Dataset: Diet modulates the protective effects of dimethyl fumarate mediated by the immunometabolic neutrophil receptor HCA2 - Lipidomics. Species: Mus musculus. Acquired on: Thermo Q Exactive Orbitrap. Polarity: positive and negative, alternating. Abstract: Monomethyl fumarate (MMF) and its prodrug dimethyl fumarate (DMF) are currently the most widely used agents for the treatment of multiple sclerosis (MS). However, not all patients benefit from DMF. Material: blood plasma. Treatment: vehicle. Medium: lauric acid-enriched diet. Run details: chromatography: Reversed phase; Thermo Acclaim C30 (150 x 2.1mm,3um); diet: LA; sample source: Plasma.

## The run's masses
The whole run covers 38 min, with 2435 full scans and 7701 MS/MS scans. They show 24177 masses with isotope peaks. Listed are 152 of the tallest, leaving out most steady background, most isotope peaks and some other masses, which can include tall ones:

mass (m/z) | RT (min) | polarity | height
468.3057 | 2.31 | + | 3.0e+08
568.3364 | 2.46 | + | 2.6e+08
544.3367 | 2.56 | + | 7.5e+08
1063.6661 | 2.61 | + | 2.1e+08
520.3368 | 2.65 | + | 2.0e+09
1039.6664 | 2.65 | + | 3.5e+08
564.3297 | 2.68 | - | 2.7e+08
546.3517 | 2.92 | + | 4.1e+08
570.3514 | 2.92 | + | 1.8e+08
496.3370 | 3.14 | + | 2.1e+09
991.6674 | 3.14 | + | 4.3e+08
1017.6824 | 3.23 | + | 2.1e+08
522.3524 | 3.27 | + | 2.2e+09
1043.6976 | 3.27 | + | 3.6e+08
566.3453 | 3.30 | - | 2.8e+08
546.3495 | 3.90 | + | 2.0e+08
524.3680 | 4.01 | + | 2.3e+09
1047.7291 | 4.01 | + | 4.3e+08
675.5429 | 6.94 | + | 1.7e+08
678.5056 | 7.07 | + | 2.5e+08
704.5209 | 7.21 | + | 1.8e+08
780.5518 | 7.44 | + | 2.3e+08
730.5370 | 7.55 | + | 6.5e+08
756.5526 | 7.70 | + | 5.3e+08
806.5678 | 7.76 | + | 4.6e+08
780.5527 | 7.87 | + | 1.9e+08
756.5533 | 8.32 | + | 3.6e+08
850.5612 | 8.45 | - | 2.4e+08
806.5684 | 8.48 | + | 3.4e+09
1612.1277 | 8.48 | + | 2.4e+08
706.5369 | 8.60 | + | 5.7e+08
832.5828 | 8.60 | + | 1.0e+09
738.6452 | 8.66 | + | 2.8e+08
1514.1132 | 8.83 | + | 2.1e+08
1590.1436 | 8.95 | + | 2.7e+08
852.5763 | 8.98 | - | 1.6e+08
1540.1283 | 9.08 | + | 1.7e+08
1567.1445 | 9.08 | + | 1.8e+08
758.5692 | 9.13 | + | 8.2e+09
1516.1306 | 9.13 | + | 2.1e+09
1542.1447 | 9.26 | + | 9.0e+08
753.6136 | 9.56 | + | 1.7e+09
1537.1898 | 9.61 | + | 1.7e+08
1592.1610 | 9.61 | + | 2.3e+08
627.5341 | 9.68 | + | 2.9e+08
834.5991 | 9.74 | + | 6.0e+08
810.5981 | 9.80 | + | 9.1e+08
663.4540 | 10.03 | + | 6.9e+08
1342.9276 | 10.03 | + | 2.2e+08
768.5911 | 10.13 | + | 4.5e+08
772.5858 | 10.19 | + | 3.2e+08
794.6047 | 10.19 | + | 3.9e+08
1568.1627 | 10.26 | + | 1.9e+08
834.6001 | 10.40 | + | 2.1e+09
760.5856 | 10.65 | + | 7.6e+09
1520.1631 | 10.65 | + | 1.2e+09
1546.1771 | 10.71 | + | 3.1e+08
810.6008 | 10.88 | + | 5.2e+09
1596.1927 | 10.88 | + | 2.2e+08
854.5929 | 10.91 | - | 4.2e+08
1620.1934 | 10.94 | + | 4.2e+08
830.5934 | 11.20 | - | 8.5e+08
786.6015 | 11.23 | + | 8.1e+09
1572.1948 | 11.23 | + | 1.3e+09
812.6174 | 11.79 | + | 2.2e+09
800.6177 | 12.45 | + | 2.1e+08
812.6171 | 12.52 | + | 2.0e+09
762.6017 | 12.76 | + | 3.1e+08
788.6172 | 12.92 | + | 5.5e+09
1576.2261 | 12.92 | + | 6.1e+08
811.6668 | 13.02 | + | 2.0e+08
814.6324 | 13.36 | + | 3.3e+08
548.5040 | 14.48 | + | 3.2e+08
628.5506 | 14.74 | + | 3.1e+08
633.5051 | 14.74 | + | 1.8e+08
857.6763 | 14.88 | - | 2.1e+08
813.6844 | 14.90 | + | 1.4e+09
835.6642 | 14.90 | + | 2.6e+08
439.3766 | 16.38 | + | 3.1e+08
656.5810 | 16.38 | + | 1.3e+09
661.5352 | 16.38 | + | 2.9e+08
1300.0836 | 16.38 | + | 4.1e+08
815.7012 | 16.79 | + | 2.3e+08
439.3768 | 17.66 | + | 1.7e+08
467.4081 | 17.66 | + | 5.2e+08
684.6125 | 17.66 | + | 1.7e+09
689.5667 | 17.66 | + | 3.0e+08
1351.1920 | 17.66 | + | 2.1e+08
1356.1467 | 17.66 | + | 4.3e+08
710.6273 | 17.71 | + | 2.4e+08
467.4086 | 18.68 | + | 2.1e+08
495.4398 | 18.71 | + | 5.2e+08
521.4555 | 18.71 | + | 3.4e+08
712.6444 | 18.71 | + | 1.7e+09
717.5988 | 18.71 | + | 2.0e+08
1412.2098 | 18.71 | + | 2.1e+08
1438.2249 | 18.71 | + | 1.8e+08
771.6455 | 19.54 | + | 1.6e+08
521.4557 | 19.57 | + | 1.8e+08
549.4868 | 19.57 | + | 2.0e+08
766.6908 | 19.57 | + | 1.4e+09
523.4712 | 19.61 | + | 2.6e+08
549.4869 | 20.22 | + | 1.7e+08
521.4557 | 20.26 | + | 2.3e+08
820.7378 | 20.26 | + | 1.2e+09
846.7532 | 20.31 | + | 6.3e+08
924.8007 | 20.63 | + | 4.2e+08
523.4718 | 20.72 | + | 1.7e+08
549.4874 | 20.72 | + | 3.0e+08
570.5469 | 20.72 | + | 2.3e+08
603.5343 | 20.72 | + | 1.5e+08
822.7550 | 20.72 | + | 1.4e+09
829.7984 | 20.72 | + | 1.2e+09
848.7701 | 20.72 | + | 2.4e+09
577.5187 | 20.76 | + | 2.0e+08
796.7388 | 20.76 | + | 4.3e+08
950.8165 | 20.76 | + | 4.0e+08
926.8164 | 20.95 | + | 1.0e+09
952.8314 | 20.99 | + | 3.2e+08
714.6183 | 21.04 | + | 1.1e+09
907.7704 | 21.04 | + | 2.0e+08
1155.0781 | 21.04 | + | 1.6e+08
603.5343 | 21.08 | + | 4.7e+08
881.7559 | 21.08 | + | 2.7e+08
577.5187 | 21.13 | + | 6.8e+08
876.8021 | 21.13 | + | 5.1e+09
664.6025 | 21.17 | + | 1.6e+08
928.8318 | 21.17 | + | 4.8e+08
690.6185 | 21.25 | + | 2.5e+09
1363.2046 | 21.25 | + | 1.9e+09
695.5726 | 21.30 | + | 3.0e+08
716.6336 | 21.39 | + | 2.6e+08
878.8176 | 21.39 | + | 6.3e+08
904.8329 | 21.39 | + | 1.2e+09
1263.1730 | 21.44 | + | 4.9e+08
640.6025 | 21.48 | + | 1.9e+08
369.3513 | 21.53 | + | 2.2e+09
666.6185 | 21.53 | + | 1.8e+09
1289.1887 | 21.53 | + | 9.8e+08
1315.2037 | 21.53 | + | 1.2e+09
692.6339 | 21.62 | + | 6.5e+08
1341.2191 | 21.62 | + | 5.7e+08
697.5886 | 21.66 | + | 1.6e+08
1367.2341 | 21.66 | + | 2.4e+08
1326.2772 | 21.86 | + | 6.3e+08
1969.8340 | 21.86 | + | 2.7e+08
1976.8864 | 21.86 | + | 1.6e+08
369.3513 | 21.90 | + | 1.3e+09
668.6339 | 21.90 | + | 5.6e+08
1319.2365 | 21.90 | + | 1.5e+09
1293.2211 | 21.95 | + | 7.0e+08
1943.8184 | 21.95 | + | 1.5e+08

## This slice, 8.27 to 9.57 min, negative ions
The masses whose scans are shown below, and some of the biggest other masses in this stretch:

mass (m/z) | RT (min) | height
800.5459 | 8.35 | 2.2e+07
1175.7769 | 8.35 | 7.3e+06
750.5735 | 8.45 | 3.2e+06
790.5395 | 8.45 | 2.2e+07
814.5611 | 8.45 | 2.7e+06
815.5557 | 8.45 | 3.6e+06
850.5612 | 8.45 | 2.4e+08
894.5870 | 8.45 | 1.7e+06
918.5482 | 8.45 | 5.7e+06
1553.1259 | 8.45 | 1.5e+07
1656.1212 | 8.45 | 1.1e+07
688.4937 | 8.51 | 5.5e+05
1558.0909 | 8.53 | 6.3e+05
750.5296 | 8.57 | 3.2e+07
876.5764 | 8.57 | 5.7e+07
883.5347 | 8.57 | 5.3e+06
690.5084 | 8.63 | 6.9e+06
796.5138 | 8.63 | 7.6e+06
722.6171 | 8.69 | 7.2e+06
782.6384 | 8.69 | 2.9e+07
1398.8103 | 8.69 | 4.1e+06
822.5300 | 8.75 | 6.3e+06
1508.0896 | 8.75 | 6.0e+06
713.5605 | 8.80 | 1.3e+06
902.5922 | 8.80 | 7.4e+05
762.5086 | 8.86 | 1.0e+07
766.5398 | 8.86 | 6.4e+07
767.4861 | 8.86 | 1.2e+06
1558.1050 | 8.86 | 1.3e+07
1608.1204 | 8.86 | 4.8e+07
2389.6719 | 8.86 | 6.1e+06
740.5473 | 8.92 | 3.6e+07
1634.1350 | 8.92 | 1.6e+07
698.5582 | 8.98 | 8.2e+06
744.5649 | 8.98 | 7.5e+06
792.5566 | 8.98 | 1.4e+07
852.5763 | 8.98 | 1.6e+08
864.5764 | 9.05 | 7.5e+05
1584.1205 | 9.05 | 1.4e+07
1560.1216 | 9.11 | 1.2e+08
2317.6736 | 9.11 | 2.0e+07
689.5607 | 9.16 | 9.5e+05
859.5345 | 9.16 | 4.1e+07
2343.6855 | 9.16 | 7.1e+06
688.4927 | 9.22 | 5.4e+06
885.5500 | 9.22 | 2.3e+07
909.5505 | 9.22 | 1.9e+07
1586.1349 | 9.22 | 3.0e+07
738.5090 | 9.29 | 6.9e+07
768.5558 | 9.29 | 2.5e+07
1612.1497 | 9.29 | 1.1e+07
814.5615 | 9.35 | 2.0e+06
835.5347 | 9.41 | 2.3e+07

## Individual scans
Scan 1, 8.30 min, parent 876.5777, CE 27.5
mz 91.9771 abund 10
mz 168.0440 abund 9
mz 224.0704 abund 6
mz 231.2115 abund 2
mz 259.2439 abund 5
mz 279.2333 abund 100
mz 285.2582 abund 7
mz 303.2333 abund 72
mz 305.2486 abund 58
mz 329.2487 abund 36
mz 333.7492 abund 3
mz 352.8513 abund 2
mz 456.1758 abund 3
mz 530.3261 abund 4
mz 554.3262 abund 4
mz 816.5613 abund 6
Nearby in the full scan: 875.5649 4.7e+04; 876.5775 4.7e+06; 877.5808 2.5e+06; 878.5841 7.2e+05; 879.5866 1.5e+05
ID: Lipid: PC 40:7 (C48H82NO8P, [M+HCOO]-).
Peak assignments: 168.0440 = C4H11NO4P- | 259.2439 = C19H31- | 279.2333 = C18H31O2- | 285.2582 = C21H33- | 303.2333 = C20H31O2- | 305.2486 = C20H33O2- | 329.2487 = C22H33O2- | 530.3261 = C27H49NO7P- | 816.5613 = C47H79NO8P- (C2H4O2 lost)

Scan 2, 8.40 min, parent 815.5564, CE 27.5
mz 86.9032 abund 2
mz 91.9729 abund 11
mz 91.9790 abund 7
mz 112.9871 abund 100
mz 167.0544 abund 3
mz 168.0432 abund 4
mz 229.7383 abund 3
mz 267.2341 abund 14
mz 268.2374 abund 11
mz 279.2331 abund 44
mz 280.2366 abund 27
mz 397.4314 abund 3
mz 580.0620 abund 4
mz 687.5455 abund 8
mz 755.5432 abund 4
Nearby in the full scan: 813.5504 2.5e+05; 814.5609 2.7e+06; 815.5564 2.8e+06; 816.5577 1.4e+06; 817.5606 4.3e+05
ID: Best ion formula, uncertain: C44H81NO10P-.

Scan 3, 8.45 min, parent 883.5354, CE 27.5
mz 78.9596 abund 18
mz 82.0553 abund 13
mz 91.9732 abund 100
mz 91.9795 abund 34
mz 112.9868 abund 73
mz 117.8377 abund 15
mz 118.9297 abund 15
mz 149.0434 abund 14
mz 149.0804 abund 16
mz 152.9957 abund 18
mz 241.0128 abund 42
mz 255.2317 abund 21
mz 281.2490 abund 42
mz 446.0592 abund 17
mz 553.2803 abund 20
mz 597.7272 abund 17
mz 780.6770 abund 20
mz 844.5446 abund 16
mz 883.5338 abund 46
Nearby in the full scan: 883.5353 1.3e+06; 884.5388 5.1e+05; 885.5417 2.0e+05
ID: Best ion formula, uncertain: C47H80O13P-.

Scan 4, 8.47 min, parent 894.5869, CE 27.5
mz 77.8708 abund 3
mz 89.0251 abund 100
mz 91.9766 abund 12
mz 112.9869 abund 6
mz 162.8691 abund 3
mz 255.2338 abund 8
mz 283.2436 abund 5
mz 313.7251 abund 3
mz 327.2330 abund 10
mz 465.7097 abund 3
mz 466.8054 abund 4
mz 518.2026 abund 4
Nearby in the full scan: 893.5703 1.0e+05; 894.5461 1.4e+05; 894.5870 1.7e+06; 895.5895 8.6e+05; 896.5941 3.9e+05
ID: Best ion formula, uncertain: C49H85NO11P-. This ion alone may not settle the call. (p = 0.81).
Peak assignments: 89.0251 = C3H5O3- | 112.9869 = C4HO4- | 255.2338 = C16H31O2- | 283.2436 = C21H31-

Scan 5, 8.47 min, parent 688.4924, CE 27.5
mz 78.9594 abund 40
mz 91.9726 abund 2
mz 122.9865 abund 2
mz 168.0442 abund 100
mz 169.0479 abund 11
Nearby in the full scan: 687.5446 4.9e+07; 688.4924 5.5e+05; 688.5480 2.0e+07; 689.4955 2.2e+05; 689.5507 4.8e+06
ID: Best ion formula, uncertain: C37H71NO8P-. (p = 0.79) Class: Glycerophospholipids. The spectrum may be mixed.
Peak assignments: 78.9594 = O3P- | 168.0442 = C4H11NO4P-

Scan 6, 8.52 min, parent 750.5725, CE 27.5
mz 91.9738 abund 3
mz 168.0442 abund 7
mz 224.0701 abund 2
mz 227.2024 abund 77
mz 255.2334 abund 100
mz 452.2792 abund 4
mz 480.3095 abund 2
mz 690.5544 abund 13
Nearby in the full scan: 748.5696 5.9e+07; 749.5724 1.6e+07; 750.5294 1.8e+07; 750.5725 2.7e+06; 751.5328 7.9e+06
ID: Formula candidates: C47H76NO6- 0.11. The spectrum may be mixed.

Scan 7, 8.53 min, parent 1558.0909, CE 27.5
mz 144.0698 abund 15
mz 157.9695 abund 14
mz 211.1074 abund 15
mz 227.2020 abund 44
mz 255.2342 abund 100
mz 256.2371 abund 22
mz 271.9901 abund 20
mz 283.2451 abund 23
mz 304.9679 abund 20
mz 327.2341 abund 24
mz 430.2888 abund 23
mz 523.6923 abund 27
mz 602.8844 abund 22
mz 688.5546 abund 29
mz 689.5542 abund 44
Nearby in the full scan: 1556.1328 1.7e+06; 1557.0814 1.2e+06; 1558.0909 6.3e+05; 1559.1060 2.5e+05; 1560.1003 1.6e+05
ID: Tentatively the lipid PC 36:5 (C44H78NO8P, [2M-H]-). This ion alone may not settle the call. (p = 0.54).
Peak assignments: 227.2020 = C14H27O2- | 255.2342 = C16H31O2-

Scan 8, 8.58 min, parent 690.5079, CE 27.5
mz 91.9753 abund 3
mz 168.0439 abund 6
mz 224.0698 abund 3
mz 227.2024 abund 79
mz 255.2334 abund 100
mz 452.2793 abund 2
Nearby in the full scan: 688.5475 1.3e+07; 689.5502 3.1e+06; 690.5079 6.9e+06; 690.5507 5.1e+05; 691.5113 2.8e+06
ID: Composition C37H73NO8P-; not identified further. (p = 0.94). Class: Glycerophospholipids.
Peak assignments: 168.0439 = C4H11NO4P- | 227.2024 = C14H27O2- | 255.2334 = C16H31O2-

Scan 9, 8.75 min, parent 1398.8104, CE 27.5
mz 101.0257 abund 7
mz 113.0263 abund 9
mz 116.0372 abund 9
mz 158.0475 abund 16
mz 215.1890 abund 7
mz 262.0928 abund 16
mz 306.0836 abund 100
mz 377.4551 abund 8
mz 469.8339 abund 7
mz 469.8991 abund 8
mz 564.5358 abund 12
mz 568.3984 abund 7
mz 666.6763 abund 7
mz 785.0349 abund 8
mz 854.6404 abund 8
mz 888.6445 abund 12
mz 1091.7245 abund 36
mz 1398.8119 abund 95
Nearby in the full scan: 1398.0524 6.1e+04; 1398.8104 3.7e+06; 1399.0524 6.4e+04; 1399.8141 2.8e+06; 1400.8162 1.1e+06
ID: Ion C67H120N3O27-, likely [M-H]- of C67H121N3O27; structure open. (p = 0.93). Class: Sphingolipids.
Peak assignments: 101.0257 = C4H5O3- | 113.0263 = C5H5O3- | 116.0372 = C4H6NO3- | 158.0475 = C6H8NO4- | 262.0928 = C10H16NO7- | 306.0836 = C11H16NO9- | 1398.8119 = precursor
Possible structures for C67H121N3O27 [M-H]- (probability): 50% CCCCCCCCCCCCCC=CC(O)C(COC1OC(CO)C(OC2OC(CO)C(OC3OC(CO)C(O)C(O)C3NC(C)=O)C(OC3(C(=O)O)CC(O)C(NC(=O)CO)C(C(O)C(O)CO)O3)C2O)C(O)C1O)NC(=O)CCCCCCCCCCCCCCCCC | 4% GM2 t18:0/18:1, CCCCCCCCC=CCCCCCCCC(=O)NC(COC1OC(CO)C(OC2OC(CO)C(OC3OC(CO)C(O)C(O)C3NC(C)=O)C(OC3(C(=O)O)CC(O)C(NC(C)=O)C(C(O)C(O)CO)O3)C2O)C(O)C1O)C(O)C(O)CCCCCCCCCCCCCC | 46% not listed

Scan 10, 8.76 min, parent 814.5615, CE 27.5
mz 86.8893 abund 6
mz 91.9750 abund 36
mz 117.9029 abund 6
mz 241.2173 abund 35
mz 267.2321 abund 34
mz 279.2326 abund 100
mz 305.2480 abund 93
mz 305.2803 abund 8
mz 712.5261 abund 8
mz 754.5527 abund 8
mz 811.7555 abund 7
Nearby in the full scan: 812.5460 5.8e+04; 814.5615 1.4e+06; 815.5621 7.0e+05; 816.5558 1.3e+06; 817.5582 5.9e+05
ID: Ion C44H81NO10P-, likely [M+HCOO]- of C43H80NO8P; structure open. (p = 0.92). Class: Glycerophospholipids.
Peak assignments: 241.2173 = C15H29O2- | 267.2321 = C17H31O2- | 279.2326 = C18H31O2- | 305.2480 = C20H33O2- | 712.5261 = C40H75NO7P- (C4H6O3 lost)

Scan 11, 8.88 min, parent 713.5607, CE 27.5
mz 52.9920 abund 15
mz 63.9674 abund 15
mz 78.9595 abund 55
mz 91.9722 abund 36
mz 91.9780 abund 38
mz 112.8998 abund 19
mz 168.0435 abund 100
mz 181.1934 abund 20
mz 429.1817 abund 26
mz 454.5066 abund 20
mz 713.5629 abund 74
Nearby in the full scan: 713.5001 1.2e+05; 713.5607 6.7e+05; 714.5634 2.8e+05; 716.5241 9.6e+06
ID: Composition C40H78N2O6P-; not identified further. This ion alone may not settle the call. (p = 0.93).
Peak assignments: 78.9595 = O3P- | 168.0435 = C4H11NO4P- | 713.5629 = precursor

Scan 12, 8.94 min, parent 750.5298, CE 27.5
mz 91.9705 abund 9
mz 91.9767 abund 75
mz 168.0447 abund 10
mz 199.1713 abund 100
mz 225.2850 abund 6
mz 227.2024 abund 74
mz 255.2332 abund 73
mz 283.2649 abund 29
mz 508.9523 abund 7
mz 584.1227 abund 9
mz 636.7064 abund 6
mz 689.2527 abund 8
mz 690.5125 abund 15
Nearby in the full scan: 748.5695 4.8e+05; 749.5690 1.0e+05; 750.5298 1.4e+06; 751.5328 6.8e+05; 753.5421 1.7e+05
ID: [M+HCOO]- of PC 30:0, C38H76NO8P (rule-based lipid annotation).
Peak assignments: 199.1713 = C12H23O2- | 227.2024 = C14H27O2- | 255.2332 = C16H31O2- | 283.2649 = C18H35O2- | 690.5125 = C37H73NO8P- (C2H4O2 lost)

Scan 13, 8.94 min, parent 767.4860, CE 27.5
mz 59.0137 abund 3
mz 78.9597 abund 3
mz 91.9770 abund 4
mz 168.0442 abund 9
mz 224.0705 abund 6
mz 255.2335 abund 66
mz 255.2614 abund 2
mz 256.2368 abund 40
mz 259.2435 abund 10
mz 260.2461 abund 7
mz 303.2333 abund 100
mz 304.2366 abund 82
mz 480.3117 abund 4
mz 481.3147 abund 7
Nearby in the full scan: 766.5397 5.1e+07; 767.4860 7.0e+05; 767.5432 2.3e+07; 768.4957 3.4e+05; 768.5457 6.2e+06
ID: Composition C42H72O10P-; not identified further. (p = 0.97). Class: Glycerophospholipids.
Peak assignments: 255.2335 = C16H31O2- | 259.2435 = C19H31- | 303.2333 = C20H31O2-

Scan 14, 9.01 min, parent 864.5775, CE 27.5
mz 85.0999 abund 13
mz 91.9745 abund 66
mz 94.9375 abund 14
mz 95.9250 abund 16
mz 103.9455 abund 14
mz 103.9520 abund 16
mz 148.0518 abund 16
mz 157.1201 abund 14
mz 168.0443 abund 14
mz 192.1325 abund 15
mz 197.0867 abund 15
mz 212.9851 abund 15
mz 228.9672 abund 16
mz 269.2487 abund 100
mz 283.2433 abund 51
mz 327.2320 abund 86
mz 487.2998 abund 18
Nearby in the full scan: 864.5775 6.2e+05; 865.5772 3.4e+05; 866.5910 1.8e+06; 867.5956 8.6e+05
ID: Composition C48H83NO10P-; not identified further. (p = 0.99). Class: Glycerophospholipids.
Peak assignments: 168.0443 = C4H11NO4P- | 269.2487 = C17H33O2- | 283.2433 = C21H31- | 487.2998 = C29H44O4P-

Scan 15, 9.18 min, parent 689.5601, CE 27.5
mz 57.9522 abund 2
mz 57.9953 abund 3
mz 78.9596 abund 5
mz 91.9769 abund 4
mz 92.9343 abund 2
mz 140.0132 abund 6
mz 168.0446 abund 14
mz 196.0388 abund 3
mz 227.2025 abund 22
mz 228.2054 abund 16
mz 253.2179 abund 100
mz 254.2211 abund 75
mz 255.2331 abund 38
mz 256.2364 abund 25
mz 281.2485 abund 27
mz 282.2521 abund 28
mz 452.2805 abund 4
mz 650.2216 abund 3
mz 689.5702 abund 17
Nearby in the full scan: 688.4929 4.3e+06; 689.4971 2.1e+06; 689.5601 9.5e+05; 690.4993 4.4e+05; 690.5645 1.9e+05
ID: Composition C38H78N2O6P-; not identified further. This ion alone may not settle the call. (p = 0.94).
Peak assignments: 78.9596 = O3P- | 227.2025 = C14H27O2- | 253.2179 = C16H29O2- | 255.2331 = C16H31O2- | 281.2485 = C18H33O2- | 689.5702 = precursor

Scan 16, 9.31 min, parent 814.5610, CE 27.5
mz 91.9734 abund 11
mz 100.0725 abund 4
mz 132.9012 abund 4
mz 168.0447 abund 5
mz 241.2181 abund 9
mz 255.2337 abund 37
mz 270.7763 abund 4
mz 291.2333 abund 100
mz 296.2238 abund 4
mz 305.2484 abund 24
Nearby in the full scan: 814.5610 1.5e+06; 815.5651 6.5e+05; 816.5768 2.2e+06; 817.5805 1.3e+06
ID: Composition C44H81NO10P-; not identified further. (p = 0.95).
Peak assignments: 241.2181 = C15H29O2- | 255.2337 = C16H31O2- | 291.2333 = C19H31O2- | 296.2238 = C17H30NO3- | 305.2484 = C20H33O2-

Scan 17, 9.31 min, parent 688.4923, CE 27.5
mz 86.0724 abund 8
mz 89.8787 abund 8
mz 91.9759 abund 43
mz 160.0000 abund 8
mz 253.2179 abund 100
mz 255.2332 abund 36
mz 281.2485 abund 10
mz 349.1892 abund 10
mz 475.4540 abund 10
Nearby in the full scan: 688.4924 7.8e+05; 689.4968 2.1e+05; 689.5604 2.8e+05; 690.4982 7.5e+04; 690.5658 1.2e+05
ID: [M-H]- of PE 32:1, C37H72NO8P. (p = 0.98).
Peak assignments: 253.2179 = C16H29O2- | 255.2332 = C16H31O2- | 281.2485 = C18H33O2- | 475.4540 = C32H59O2-

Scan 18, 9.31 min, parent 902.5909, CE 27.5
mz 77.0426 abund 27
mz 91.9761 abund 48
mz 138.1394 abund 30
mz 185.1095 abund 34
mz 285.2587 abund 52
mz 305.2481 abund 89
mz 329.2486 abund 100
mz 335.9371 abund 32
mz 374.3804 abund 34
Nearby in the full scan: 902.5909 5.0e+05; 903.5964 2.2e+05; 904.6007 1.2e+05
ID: Ion C51H85NO10P-, likely [M+HCOO]- of C50H84NO8P; structure open. (p = 0.80). Class: Glycerophospholipids.
Peak assignments: 285.2587 = C21H33- | 305.2481 = C20H33O2- | 329.2486 = C22H33O2- | 374.3804 = C26H48N-

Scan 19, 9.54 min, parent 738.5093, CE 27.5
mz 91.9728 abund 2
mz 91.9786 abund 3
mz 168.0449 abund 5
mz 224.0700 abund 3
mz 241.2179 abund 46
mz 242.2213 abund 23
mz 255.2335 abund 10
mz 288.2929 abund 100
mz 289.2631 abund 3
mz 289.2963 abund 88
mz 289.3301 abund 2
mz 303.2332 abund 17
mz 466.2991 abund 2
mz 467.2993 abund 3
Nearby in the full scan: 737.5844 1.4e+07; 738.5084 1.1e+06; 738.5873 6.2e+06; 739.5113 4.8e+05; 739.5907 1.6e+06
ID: Ion C41H73NO8P-, likely [M-H]- of C41H74NO8P; structure open. (p = 0.95). Class: Glycerophospholipids.
Peak assignments: 241.2179 = C15H29O2- | 255.2335 = C16H31O2- | 288.2929 = C17H38NO2- | 303.2332 = C20H31O2-

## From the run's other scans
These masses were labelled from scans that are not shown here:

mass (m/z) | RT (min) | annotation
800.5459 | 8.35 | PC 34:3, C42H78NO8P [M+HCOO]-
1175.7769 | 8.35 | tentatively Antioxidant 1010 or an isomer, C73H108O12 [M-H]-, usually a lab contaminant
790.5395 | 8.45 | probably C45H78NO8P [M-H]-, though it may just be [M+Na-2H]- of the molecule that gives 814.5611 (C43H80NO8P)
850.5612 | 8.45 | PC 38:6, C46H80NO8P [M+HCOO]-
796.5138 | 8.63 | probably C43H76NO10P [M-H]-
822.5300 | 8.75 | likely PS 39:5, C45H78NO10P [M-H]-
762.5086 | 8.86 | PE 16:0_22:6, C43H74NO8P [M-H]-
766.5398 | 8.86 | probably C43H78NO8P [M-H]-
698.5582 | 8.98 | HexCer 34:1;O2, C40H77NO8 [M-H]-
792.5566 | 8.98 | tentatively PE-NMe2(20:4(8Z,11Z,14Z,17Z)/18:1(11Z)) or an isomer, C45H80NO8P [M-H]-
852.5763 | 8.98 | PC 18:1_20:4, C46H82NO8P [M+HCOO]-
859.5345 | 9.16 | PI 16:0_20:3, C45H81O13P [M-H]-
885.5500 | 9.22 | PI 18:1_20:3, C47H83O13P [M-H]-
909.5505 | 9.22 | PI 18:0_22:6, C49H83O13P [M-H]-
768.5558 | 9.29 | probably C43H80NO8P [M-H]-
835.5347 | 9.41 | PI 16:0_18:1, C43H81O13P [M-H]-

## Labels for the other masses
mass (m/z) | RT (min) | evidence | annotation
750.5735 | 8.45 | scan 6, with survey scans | probably an isotope peak of 747.5665
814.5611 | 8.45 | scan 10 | probably C43H80NO8P [M+HCOO]-
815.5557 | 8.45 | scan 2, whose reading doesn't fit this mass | unknown
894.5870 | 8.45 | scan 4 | tentatively C49H85NO11P-
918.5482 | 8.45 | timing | probably [M+HCOO+HCOONa]- of the molecule that gives 850.5612 (PC 38:6)
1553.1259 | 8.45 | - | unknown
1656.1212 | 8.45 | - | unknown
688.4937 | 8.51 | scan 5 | tentatively C37H71NO8P- (the spectrum may be mixed)
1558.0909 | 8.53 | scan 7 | tentatively PC 36:5, C44H78NO8P [2M-H]-
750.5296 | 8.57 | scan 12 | PC 30:0, C38H76NO8P [M+HCOO]-
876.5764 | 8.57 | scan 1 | PC 40:7, C48H82NO8P [M+HCOO]-
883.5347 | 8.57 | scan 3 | tentatively C47H80O13P-
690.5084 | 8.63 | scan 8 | C37H73NO8P-
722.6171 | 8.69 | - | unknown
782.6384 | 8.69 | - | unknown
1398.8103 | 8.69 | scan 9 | probably C67H121N3O27 [M-H]-
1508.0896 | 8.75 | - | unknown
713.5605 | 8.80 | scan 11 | probably C40H78N2O6P-
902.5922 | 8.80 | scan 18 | probably C50H84NO8P [M+HCOO]-
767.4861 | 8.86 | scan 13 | C42H72O10P-
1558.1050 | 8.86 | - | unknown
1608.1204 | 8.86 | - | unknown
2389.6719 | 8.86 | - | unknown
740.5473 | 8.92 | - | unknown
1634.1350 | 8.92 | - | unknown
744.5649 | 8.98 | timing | probably [M+HCOO]- of the molecule that gives 698.5582 (HexCer 34:1;O2)
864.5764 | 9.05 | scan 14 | C48H83NO10P-
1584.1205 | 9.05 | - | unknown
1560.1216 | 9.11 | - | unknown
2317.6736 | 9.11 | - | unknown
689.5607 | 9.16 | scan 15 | probably C38H78N2O6P-
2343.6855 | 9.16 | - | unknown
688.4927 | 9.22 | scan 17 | PE 32:1, C37H72NO8P [M-H]-
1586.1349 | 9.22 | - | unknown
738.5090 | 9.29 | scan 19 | probably C41H74NO8P [M-H]-
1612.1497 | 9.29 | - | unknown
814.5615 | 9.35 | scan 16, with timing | probably [M+HCOO]- of the molecule that gives 768.5558 (C43H80NO8P)

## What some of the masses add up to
- At 8.45 min, 2 masses probably come from one molecule, PC 38:6 (C46H80NO8P): 850.5612 [M+HCOO]- and 918.5482 [M+HCOO+HCOONa]-.
- At 8.98 min, 2 masses probably come from one molecule, HexCer 34:1;O2 (C40H77NO8): 698.5582 [M-H]- and 744.5649 [M+HCOO]-.
- At 9.29 min, 2 masses probably come from one molecule, C43H80NO8P: 768.5558 [M-H]- and 814.5615 [M+HCOO]-.